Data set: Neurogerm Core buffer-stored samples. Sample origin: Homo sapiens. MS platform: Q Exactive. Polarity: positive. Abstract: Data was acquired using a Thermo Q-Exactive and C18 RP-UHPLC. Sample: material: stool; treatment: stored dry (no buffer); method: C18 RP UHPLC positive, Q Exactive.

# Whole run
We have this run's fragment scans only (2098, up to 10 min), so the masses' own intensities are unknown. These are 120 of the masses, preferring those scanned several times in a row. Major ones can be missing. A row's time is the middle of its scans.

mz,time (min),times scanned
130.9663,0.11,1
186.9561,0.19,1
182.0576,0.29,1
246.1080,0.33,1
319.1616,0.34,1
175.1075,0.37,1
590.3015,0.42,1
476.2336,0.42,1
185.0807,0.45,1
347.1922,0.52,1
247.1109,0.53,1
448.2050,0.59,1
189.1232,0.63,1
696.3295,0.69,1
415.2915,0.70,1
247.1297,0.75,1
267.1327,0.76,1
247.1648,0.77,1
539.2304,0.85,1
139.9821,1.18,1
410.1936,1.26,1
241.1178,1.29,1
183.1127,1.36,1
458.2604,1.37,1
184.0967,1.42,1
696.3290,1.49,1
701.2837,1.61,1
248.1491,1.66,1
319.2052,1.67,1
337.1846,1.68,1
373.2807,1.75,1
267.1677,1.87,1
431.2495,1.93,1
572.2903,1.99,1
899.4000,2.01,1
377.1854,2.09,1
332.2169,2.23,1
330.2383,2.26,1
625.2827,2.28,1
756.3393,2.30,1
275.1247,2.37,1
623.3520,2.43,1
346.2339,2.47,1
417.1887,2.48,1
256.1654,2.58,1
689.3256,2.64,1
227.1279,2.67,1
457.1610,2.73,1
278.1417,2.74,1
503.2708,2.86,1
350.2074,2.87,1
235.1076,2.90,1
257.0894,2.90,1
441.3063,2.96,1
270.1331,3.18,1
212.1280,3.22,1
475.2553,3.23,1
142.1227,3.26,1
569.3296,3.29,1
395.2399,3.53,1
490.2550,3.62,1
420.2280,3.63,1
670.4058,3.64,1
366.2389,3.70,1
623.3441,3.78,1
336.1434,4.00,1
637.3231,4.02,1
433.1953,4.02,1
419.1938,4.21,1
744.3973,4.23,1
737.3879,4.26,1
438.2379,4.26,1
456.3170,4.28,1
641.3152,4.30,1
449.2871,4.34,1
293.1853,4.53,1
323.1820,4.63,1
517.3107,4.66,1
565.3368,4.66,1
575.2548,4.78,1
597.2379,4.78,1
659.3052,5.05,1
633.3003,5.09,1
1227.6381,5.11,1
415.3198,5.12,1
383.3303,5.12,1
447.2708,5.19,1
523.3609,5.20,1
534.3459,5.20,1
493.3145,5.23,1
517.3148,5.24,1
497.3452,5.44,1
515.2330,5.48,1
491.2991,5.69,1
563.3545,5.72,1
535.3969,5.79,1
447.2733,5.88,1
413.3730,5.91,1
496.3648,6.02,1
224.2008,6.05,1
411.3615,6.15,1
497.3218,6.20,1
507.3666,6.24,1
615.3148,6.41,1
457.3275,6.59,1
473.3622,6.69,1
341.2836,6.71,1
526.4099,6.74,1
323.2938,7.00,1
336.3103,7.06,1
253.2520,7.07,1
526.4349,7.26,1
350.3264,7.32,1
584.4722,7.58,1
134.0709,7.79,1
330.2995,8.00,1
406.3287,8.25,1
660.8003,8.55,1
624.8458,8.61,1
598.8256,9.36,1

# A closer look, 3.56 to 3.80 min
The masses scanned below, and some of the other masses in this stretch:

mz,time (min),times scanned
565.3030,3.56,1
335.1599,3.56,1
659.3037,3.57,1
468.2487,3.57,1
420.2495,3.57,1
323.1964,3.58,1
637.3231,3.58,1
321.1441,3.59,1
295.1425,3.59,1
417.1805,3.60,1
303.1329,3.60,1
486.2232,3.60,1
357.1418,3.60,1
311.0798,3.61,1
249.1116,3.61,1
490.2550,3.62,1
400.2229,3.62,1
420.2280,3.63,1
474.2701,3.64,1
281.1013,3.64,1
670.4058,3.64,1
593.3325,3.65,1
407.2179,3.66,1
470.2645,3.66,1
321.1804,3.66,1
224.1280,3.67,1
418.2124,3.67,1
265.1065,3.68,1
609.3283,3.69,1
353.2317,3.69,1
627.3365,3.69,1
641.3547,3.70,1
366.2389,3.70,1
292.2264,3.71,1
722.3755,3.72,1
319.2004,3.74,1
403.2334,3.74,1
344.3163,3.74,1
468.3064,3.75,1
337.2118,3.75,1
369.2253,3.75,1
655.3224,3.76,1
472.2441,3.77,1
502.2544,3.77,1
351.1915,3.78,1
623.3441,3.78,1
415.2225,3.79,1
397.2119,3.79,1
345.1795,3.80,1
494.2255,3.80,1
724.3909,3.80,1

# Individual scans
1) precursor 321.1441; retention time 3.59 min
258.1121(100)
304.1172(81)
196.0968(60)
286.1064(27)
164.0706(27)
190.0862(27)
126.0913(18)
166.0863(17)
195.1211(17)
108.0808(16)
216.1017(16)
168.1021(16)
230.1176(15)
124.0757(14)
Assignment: The ion is C16H21N2O5+.

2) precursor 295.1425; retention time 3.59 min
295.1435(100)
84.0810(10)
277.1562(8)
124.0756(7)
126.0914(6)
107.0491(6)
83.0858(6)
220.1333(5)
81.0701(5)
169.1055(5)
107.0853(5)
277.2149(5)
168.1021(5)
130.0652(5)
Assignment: Small ions: 130.0652 C9H8N+, 107.0853 C8H11+, 84.0810 C5H10N+, 83.0858 C6H11+, 81.0701 C6H9+. Often a marker: 130.0652 (indole methylene), 84.0810 (lysine or pipecolate immonium); isomers are possible. Formula: undetermined. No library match.

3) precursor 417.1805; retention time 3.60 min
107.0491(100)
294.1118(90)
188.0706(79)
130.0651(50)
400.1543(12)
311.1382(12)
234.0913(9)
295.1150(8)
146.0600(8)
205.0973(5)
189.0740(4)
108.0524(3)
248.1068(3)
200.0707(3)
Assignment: Likely formula C25H24N2O4 ([M+H]+, ion C25H25N2O4+).

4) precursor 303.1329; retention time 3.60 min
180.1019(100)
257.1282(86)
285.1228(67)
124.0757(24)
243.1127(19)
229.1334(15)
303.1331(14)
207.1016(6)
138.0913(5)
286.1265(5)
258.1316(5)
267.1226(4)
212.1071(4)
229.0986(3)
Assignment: The ion is C16H19N2O4+.

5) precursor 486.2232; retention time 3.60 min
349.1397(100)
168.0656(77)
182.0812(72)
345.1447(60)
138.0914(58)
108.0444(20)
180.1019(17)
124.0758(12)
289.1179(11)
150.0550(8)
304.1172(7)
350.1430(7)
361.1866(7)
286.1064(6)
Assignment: Candidate ion formulas, none certain: C23H37NO8P+ 0.37; C25H32N3O7+ 0.12. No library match.

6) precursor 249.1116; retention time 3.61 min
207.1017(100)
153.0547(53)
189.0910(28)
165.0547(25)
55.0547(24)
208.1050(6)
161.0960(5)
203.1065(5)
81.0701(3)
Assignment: The ion is C14H17O4+.

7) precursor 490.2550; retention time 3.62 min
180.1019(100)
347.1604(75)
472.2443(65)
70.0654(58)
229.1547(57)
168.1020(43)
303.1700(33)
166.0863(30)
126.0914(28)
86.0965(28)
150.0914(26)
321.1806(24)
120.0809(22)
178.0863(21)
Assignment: Neutral losses: H2O to 472.2443. Small ions: 120.0809 C8H10N+, 86.0965 C5H12N+, 70.0654 C4H8N+. Often a marker: 120.0809 (phenylalanine immonium), 86.0965 (leucine or isoleucine immonium), 70.0654 (proline immonium); isomers are possible. Candidate ion formulas, none certain: C25H36N3O7+ 0.41. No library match.

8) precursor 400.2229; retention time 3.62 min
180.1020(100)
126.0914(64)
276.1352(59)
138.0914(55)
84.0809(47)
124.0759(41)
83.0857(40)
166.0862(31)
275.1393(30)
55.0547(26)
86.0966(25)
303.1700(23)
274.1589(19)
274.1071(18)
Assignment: Small ions: 124.0759 C7H10NO+, 86.0966 C5H12N+, 84.0809 C5H10N+, 83.0857 C6H11+, 55.0547 C4H7+. Often a marker: 86.0966 (leucine or isoleucine immonium), 84.0809 (lysine or pipecolate immonium); isomers are possible. Candidate ion formulas, none certain: C22H30N3O4+ 0.44. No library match.

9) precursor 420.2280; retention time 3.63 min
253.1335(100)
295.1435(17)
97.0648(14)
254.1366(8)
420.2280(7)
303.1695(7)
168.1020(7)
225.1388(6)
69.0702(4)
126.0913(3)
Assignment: Likely formula C25H29N3O3 ([M+H]+, ion C25H30N3O3+).

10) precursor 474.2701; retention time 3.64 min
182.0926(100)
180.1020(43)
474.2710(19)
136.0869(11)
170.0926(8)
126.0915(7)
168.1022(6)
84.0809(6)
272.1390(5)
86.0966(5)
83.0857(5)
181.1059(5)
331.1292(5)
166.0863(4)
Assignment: Small ions: 126.0915 C7H12NO+, 86.0966 C5H12N+, 84.0809 C5H10N+. Formula: undetermined. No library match.

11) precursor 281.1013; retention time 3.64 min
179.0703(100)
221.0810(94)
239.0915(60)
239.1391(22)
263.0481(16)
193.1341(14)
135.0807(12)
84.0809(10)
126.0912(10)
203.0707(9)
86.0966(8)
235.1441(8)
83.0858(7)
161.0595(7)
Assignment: Neutral losses: C2H2O to 239.0915, C2H4O2 to 221.0810. Small ions: 135.0807 C9H11O+, 86.0966 C5H12N+, 84.0809 C5H10N+, 83.0858 C6H11+. Formula: undetermined. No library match.

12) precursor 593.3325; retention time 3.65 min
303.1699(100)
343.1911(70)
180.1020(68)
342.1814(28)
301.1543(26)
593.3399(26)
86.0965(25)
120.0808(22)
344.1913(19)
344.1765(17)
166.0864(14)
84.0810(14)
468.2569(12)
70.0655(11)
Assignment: Likely formula C33H44N4O6 ([M+H]+, ion C33H45N4O6+). Class: Tetrapyrroles and derivatives.
Possible structures for C33H44N4O6 [M+H]+ (probability):
- Urobilinogen, CCC1=C(C)C(Cc2[nH]c(Cc3[nH]c(CC4NC(=O)C(C)=C4CC)c(C)c3CCC(=O)O)c(CCC(=O)O)c2C)NC1=O 0.47
- other 0.53

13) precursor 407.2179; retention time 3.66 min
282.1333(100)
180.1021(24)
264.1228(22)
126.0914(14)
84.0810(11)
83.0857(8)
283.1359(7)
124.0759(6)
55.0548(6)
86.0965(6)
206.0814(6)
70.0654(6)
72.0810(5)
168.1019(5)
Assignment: Small ions: 124.0759 C7H10NO+, 86.0965 C5H12N+, 84.0810 C5H10N+, 83.0857 C6H11+, 55.0548 C4H7+. Candidate ion formulas, none certain: C21H31N2O6+ 0.20. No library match.

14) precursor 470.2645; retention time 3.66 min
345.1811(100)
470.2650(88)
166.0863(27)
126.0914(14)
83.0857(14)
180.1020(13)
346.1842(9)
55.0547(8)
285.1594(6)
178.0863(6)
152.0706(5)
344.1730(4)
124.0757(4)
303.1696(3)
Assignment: The ion is C26H36N3O5+. Possibly formed in the source.

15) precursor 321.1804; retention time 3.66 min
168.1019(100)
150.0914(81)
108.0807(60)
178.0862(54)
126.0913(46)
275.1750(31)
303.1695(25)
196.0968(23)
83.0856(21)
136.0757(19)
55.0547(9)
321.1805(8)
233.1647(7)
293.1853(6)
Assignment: The ion is C17H25N2O4+.

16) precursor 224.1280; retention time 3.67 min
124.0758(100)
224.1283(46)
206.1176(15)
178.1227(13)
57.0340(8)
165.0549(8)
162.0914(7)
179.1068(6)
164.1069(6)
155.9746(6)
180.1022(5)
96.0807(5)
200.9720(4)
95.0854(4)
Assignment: The ion is C12H18NO3+.

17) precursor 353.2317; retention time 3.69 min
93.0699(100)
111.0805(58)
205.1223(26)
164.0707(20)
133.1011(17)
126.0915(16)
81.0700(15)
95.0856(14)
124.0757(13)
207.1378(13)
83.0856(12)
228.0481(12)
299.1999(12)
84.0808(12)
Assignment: Neutral losses: 3 H2O to 299.1999. Small ions: 133.1011 C10H13+, 126.0915 C7H12NO+, 95.0856 C7H11+, 93.0699 C7H9+, 81.0700 C6H9+. Formula: undetermined. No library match.

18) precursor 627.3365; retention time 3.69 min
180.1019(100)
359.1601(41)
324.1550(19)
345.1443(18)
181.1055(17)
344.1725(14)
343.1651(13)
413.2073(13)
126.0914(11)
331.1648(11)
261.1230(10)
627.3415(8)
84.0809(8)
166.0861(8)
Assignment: Likely formula C33H46N4O8 ([M+H]+, ion C33H47N4O8+). Class: Tetrapyrroles and derivatives. This scan alone may not settle the call.

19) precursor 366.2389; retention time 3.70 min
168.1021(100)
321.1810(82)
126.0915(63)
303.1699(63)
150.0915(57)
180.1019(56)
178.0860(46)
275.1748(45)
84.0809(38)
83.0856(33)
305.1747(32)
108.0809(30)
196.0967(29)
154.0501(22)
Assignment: Neutral losses: C2H7N to 321.1810, C3H9NO2 to 275.1748. Small ions: 150.0915 C9H12NO+, 126.0915 C7H12NO+, 108.0809 C7H10N+, 84.0809 C5H10N+, 83.0856 C6H11+. Often a marker: 84.0809 (lysine or pipecolate immonium); isomers are possible. Candidate ion formulas, none certain: C19H32N3O4+ 0.34. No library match.

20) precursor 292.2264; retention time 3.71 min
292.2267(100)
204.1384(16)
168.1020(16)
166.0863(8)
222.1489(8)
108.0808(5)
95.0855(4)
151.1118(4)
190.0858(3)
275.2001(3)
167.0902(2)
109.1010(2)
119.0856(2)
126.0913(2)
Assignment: The ion is C18H30NO2+.

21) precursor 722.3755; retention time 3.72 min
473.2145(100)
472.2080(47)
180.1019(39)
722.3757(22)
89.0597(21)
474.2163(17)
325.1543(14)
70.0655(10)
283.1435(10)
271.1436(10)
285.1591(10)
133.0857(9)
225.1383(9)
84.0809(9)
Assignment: Small ions: 89.0597 C4H9O2+, 84.0809 C5H10N+, 70.0655 C4H8N+. Often a marker: 89.0597 (polyethylene glycol unit); isomers are possible. Formula: undetermined. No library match.

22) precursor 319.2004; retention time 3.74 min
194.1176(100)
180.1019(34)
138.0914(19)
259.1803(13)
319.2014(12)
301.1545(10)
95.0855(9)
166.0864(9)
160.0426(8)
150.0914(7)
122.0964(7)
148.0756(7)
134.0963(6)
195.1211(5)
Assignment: Neutral losses: C2H4O2 to 259.1803. Small ions: 134.0963 C9H12N+, 122.0964 C8H12N+, 95.0855 C7H11+. Candidate ion formulas, none certain: C18H27N2O3+ 0.33. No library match.

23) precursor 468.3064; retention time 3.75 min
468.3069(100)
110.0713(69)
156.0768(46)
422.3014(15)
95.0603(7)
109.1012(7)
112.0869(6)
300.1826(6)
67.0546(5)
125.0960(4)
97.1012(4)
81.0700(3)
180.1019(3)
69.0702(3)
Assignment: Likely formula C24H41N3O6 ([M+H]+, ion C24H42N3O6+).

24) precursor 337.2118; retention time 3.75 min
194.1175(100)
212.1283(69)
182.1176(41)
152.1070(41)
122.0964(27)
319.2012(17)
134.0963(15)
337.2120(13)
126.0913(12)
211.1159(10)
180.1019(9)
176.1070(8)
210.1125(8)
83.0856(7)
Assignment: Level 4: C18H28N2O4 | [M+H]+.

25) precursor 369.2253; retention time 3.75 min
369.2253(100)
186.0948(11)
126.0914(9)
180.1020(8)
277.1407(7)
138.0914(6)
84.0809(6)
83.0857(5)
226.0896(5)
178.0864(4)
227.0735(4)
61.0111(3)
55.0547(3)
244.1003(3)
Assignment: Small ions: 84.0809 C5H10N+, 83.0857 C6H11+, 55.0547 C4H7+. Often a marker: 84.0809 (lysine or pipecolate immonium); isomers are possible. Formula: undetermined. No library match.

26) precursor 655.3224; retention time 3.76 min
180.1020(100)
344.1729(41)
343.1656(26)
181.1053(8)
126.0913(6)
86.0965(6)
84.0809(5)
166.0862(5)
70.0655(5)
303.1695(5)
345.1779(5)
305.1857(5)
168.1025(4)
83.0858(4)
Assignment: Small ions: 86.0965 C5H12N+, 84.0809 C5H10N+, 70.0655 C4H8N+. Formula: undetermined. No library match.

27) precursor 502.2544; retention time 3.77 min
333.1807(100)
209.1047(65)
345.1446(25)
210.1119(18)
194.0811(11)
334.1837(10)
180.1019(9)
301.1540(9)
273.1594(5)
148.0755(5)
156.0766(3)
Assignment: Candidate ion formulas, none certain: C26H36N3O7+ 0.19. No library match.

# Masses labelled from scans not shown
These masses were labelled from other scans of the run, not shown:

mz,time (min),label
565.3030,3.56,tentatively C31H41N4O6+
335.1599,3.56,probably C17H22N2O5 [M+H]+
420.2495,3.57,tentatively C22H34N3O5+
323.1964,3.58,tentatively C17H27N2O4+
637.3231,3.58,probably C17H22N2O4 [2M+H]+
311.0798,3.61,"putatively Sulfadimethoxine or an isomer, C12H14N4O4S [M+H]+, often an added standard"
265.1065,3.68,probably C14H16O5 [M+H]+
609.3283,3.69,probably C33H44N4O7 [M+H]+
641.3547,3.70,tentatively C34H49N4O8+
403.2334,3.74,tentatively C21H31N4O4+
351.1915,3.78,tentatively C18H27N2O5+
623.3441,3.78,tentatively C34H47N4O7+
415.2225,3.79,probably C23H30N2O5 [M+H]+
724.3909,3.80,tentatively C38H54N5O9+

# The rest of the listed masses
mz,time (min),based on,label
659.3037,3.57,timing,probably [2M+Na]+ of the molecule that gives 637.3231 (C17H22N2O4)
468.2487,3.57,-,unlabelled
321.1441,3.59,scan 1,C16H21N2O5+
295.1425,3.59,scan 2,unlabelled
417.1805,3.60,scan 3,probably C25H24N2O4 [M+H]+
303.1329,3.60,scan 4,C16H19N2O4+
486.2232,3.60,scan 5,unlabelled
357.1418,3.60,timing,probably [M+Na]+ of the molecule that gives 335.1599 (C17H22N2O5)
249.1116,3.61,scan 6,C14H17O4+
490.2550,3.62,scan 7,unlabelled
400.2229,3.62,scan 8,unlabelled
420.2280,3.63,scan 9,probably C25H29N3O3 [M+H]+
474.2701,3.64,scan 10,unlabelled
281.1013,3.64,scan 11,unlabelled
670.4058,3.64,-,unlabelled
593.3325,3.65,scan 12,probably C33H44N4O6 [M+H]+
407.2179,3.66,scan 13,unlabelled
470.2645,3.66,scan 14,probably C26H36N3O5+
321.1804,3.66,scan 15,C17H25N2O4+
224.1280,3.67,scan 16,C12H18NO3+
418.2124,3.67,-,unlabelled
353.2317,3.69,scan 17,unlabelled
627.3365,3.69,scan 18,probably C33H46N4O8 [M+H]+
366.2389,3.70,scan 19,unlabelled
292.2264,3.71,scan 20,C18H30NO2+
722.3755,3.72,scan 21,unlabelled
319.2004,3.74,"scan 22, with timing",probably [M+H-H2O]+ of the molecule that gives 337.2118 (C18H28N2O4)
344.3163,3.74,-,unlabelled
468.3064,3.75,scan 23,probably C24H41N3O6 [M+H]+
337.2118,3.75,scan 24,probably C18H28N2O4 [M+H]+
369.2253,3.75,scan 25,unlabelled
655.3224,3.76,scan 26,unlabelled
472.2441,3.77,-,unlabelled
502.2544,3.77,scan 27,unlabelled
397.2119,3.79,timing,probably [M+H-H2O]+ of the molecule that gives 415.2225 (C23H30N2O5)
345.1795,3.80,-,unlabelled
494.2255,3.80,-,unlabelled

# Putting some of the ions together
- At 3.56 min, 2 masses probably come from one molecule, C17H22N2O5: 335.1599 [M+H]+ and 357.1418 [M+Na]+.
- At 3.58 min, 2 masses probably come from one molecule, C17H22N2O4: 637.3231 [2M+H]+ and 659.3037 [2M+Na]+.
- At 3.75 min, 2 masses probably come from one molecule, C18H28N2O4: 337.2118 [M+H]+ and 319.2004 [M+H-H2O]+.
- At 3.79 min, 2 masses probably come from one molecule, C23H30N2O5: 415.2225 [M+H]+ and 397.2119 [M+H-H2O]+.